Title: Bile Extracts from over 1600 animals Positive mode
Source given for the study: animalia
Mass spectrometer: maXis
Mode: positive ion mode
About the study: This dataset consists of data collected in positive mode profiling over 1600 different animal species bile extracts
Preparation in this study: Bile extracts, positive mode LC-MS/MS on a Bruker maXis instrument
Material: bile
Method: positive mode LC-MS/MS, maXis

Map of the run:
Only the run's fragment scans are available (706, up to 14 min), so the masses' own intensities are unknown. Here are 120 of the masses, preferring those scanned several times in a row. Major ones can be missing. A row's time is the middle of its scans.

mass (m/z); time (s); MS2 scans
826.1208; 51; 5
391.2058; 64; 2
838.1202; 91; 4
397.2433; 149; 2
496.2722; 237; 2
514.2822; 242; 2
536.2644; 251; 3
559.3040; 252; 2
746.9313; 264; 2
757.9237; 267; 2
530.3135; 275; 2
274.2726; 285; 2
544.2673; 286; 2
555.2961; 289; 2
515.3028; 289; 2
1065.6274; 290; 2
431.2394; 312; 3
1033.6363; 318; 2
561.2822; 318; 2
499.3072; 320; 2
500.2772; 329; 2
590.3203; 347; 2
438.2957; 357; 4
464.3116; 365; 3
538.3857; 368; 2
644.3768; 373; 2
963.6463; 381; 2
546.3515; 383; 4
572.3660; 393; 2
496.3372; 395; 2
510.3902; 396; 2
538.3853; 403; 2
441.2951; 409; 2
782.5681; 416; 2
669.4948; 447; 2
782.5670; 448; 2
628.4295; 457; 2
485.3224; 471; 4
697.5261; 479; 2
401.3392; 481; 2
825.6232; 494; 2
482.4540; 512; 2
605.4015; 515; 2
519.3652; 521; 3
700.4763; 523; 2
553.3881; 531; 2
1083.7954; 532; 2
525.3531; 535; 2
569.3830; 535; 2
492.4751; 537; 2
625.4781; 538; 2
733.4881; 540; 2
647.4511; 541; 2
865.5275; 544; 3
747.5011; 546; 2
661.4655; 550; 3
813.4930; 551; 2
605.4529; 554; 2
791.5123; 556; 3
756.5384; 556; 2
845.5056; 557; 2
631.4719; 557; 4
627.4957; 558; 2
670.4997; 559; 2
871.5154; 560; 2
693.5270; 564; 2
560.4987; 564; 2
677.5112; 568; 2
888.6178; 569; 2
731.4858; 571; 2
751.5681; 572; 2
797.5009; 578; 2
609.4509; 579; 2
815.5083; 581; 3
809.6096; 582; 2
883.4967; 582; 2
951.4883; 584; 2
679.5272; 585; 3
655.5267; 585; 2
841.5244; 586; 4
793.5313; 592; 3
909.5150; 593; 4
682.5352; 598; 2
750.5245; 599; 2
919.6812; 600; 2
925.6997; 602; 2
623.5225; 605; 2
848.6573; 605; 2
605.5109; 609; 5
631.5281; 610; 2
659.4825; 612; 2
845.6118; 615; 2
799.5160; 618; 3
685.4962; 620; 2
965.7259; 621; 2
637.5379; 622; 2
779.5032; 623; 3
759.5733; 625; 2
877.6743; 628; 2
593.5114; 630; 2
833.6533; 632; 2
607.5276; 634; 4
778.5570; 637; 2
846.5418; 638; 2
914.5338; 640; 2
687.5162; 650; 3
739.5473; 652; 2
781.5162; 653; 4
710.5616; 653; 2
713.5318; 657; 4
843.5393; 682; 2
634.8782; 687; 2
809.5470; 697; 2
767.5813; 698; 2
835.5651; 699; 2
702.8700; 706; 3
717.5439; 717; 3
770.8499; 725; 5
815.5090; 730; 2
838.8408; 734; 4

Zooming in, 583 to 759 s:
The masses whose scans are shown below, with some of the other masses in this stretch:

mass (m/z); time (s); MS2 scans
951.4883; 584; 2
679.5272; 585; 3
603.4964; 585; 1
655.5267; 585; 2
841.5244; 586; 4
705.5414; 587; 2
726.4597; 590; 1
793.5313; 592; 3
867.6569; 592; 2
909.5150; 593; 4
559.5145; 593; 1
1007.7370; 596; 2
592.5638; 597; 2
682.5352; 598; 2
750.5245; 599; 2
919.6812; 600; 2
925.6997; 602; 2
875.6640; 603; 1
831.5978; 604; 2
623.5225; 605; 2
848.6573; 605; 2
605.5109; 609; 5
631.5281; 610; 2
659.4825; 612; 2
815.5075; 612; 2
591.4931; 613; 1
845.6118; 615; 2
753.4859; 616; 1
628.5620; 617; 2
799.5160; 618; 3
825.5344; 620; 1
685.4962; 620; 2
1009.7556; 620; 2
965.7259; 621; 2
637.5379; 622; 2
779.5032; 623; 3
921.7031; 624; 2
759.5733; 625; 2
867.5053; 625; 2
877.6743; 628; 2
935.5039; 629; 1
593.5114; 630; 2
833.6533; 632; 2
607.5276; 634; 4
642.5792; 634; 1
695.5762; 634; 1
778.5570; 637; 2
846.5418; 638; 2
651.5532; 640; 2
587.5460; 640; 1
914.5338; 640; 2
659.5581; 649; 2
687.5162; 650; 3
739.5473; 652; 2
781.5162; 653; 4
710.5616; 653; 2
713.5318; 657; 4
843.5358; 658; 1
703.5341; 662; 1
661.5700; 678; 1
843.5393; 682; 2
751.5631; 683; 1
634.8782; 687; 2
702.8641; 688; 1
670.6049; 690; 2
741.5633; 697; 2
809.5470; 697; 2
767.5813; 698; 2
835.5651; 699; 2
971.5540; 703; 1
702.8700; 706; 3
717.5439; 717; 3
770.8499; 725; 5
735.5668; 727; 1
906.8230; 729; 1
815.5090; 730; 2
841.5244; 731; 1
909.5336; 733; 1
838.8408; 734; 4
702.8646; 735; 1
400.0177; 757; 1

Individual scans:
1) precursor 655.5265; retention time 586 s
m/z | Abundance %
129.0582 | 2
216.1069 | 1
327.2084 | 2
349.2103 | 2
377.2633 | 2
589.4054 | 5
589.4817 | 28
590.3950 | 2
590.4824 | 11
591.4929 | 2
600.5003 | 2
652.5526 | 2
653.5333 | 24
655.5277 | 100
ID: Best ion formula, uncertain: C40H72NaO5+. This ion alone may not settle the call.
Assigned peaks: m/z 377.2633 C21H38NaO4+; m/z 655.5277 precursor

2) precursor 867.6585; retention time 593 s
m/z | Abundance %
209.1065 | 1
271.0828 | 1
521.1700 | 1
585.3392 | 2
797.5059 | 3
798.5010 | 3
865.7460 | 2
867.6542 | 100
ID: Best ion formula, uncertain: C49H92N2O8P+. A better scan would help confirm this.

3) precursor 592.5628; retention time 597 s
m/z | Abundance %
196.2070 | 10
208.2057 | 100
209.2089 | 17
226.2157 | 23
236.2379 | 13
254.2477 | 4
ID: A weak lead: Cer 38:2;O2, C38H73NO3, [M+H]+.
Assigned peaks: m/z 196.2070 C13H26N+; m/z 208.2057 C14H26N+; m/z 226.2157 C14H28NO+; m/z 236.2379 C16H30N+; m/z 254.2477 C16H32NO+

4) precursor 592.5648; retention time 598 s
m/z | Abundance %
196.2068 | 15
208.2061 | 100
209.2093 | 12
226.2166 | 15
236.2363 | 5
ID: A weak lead: Cer 38:2;O2, C38H73NO3, [M+H]+.
Assigned peaks: m/z 196.2068 C13H26N+; m/z 208.2061 C14H26N+; m/z 226.2166 C14H28NO+; m/z 236.2363 C16H30N+

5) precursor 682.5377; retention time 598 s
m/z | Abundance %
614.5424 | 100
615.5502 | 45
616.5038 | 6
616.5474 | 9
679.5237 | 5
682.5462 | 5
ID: Likely inorganic or metal-containing ion.

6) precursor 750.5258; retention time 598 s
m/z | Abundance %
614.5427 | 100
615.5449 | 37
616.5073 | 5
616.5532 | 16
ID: Ranked ion formulas (unconfirmed): C39H77NO10P+ 0.19. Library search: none.

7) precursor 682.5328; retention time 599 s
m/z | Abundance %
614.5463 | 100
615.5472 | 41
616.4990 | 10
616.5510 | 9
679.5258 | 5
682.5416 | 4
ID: Likely inorganic or metal-containing ion.

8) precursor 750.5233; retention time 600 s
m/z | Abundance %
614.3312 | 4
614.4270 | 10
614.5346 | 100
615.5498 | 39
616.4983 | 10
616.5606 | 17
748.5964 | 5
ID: Ranked ion formulas (unconfirmed): C39H77NO10P+ 0.17. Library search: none.

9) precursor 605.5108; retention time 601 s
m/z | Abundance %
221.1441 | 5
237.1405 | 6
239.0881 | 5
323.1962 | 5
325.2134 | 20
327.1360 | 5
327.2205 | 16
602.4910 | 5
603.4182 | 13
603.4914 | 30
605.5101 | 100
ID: Best ion formula, uncertain: C38H69O5+. This ion alone may not settle the call.

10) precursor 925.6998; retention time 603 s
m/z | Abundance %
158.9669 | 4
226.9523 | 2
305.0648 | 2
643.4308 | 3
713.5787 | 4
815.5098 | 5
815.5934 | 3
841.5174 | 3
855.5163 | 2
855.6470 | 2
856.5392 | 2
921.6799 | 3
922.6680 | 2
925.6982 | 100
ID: Best ion formula, uncertain: C52H98N2O9P+. A better scan would help confirm this.

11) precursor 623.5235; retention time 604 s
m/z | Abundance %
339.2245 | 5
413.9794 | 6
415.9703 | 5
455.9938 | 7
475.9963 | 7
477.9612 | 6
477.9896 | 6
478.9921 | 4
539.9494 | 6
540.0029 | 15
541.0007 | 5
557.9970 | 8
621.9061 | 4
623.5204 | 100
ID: Likely inorganic or metal-containing ion. A better scan would help confirm this.

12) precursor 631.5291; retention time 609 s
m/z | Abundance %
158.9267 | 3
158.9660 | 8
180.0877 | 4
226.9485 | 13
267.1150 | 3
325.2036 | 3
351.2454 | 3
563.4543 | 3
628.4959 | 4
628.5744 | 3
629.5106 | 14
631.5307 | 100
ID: Likely inorganic or metal-containing ion. A better scan would help confirm this.

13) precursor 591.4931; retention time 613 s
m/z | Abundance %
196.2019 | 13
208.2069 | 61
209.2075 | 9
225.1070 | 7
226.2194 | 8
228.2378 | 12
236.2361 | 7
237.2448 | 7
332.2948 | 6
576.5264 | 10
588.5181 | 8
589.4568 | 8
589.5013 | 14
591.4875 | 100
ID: Ranked ion formulas (unconfirmed): C32H67N2O7+ 0.09. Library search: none.

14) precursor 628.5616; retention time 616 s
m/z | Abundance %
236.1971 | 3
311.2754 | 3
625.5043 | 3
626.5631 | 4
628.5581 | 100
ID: Best ion formula, uncertain: C39H75NNaO3+. This ion alone may not settle the call.

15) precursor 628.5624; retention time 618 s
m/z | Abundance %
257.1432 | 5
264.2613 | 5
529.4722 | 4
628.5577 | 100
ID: Best ion formula, uncertain: C39H75NNaO3+. This ion alone may not settle the call.

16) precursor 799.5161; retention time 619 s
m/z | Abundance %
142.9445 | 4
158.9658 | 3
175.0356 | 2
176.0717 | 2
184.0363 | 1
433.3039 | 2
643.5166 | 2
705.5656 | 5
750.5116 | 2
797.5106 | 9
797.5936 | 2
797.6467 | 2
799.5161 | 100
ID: Best ion formula, uncertain: C45H77NaO8P+. This ion alone may not settle the call.

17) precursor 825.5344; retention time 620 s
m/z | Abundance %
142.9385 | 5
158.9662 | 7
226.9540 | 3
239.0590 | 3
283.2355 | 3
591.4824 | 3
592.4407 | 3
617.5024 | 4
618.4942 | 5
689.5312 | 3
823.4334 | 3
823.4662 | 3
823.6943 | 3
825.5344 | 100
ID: Best ion formula, uncertain: C47H79NaO8P+. This ion alone may not settle the call.

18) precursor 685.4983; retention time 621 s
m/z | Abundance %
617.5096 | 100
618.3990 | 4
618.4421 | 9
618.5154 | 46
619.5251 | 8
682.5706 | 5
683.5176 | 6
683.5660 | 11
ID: Likely siloxane background ion. A better scan would help confirm this.

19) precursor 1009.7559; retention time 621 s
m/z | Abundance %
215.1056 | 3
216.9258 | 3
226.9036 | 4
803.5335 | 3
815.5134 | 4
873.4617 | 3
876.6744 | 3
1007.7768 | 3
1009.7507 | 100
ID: Best ion formula, uncertain: C56H106NaO13+. This ion alone may not settle the call.

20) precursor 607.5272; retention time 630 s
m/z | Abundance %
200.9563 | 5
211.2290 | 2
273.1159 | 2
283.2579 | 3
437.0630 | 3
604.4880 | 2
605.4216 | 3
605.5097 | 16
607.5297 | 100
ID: Best ion formula, uncertain: C38H71O5+. This ion alone may not settle the call.

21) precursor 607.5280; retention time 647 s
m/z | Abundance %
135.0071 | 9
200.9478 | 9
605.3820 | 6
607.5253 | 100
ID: Likely inorganic or metal-containing ion. A better scan would help confirm this.

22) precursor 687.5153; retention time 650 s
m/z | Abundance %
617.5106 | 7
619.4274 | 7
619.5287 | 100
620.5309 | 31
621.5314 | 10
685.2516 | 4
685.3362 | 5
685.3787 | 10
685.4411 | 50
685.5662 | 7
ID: Likely inorganic or metal-containing ion.

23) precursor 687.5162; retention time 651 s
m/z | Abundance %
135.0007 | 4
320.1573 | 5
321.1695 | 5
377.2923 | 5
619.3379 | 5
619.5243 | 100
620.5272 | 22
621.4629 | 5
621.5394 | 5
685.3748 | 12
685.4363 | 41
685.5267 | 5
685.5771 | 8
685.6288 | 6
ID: Likely inorganic or metal-containing ion.

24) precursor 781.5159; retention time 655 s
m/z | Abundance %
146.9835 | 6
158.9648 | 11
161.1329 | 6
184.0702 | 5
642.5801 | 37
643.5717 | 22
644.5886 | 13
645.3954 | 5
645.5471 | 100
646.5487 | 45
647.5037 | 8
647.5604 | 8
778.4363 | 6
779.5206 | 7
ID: Best ion formula, uncertain: C42H79KO8P+. This ion alone may not settle the call.
Assigned peaks: m/z 161.1329 C12H17+; m/z 645.3954 C32H63KO8P+; m/z 647.5604 C41H75O5+

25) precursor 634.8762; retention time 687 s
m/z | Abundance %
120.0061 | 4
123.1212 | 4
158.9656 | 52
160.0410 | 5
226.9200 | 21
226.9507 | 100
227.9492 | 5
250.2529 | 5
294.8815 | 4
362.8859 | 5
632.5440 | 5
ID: Likely salt cluster ion.

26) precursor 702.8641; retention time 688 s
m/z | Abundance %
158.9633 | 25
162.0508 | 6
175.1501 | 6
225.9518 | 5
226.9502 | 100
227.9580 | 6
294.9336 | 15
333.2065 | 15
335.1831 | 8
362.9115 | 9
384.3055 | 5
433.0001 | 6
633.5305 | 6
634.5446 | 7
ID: Likely salt cluster ion.

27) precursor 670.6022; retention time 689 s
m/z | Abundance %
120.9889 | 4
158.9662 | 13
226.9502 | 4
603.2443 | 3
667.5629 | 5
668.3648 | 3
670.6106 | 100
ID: Likely inorganic or metal-containing ion. A better scan would help confirm this.

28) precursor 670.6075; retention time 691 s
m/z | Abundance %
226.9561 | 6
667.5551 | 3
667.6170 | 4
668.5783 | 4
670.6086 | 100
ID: The ion is C42H81NNaO3+. This ion alone may not settle the call.

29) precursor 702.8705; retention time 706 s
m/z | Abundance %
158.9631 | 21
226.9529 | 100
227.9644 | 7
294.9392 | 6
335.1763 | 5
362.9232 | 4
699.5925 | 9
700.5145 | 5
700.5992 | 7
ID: Probably not a sample metabolite as such: salt cluster ion, C10O10F15Na6+.

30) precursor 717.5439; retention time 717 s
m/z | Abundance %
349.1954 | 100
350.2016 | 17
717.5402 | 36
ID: Ion C45H74NaO5+, likely [M+Na]+ of C45H74O5; structure open.

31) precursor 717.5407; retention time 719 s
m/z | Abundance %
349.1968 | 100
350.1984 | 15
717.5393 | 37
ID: Ion C45H74NaO5+, likely [M+Na]+ of C45H74O5; structure open. A better scan would help confirm this.
Chance of each structure for C45H74O5 [M+Na]+: CCCCCC(O)C=CC1C(O)CC(O)C1CC=CCC(=O)OC1CCC2(C)C(=CCC3C2CCC2(C)C(C(C)CCCC(C)C)CCC32)C1 (0.33); none of these (0.67)

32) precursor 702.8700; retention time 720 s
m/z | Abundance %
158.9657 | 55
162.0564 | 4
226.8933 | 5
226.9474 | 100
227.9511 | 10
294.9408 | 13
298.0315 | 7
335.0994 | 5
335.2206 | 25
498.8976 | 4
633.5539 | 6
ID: Probably not a sample metabolite as such: salt cluster ion, C10O10F15Na6+.

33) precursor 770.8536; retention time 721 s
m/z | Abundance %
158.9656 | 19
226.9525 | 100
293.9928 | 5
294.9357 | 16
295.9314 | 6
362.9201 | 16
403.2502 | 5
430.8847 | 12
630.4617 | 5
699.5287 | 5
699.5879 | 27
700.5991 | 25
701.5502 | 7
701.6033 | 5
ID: Likely salt cluster ion. A better scan would help confirm this.

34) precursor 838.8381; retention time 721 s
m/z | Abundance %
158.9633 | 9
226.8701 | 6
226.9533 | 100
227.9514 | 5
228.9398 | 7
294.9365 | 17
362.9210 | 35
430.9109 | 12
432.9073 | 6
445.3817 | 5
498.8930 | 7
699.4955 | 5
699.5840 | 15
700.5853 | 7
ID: Likely salt cluster ion.

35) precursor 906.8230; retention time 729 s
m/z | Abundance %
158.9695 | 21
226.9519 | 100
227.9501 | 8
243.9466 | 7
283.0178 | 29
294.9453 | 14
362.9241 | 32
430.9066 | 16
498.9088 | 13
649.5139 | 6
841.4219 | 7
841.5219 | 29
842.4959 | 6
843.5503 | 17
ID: Likely salt cluster ion. A better scan would help confirm this.

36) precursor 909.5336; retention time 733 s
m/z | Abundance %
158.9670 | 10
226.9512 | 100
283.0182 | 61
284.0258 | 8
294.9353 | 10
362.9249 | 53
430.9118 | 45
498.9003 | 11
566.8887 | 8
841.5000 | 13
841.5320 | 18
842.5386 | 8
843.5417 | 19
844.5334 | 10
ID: The ion is C47H83NaO13P+. Much of the strong signal is not assigned to this ion.

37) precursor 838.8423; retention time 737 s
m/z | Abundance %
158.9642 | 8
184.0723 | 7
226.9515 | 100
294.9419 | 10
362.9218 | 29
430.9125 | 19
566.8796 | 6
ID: Likely salt cluster ion.

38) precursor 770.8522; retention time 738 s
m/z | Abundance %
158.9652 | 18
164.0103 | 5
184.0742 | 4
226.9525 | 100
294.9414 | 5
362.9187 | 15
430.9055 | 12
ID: Likely salt cluster ion. A better scan would help confirm this.

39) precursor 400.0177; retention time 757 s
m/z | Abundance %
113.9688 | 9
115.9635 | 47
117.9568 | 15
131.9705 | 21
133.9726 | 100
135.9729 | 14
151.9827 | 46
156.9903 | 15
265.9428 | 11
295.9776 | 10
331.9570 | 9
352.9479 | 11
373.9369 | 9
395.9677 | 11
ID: Likely inorganic or metal-containing ion.

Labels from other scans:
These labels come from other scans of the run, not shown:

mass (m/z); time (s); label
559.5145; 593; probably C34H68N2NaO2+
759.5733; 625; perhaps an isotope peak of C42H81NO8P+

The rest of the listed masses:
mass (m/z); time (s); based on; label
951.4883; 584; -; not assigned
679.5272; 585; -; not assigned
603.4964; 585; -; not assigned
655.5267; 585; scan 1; tentatively C40H72NaO5+
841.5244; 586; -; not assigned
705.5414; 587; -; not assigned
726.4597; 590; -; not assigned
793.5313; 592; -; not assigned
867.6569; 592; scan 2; tentatively C49H92N2O8P+
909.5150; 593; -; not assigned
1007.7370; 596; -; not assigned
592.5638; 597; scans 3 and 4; tentatively Cer 38:2;O2, C38H73NO3 [M+H]+
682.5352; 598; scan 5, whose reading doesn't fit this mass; not assigned
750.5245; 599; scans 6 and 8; not assigned
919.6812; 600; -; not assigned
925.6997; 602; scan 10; tentatively C52H98N2O9P+
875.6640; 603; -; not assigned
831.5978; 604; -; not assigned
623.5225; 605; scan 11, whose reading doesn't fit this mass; not assigned
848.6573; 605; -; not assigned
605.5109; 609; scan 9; tentatively C38H69O5+
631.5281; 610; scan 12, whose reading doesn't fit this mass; not assigned
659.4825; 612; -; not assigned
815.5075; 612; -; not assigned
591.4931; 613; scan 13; not assigned
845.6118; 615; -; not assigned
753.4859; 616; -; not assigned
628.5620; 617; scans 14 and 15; tentatively C39H75NNaO3+
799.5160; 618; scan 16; tentatively C45H77NaO8P+
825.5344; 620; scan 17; tentatively C47H79NaO8P+
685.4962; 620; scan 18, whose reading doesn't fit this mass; not assigned
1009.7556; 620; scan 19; tentatively C56H106NaO13+
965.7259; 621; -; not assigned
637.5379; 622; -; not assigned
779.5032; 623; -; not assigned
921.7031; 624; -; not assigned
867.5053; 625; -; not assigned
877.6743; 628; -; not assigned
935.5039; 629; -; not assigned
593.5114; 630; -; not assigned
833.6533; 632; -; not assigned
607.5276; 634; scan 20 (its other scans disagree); tentatively C38H71O5+
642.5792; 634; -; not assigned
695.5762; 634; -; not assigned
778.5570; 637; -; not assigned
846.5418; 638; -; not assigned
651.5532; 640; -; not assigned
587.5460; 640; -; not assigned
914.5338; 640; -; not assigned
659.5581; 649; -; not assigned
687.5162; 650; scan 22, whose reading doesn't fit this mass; not assigned
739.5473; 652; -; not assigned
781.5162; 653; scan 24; tentatively C42H79KO8P+
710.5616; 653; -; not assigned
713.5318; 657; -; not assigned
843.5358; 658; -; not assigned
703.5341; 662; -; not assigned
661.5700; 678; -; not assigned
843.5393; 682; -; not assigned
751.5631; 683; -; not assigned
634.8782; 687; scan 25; probably a salt cluster ion
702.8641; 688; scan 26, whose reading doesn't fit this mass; not assigned
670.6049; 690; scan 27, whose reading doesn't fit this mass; not assigned
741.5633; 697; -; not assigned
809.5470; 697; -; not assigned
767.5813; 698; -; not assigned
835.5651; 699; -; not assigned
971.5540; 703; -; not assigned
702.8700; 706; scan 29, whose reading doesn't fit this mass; not assigned
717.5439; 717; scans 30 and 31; probably C45H74O5 [M+Na]+
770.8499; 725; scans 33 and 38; probably a salt cluster ion
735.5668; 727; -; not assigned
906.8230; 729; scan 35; probably a salt cluster ion
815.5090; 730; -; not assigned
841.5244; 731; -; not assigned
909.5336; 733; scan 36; probably C47H83NaO13P+ (the spectrum may be mixed)
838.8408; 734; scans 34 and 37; probably a salt cluster ion
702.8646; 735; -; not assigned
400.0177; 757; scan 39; probably an inorganic or metal-containing ion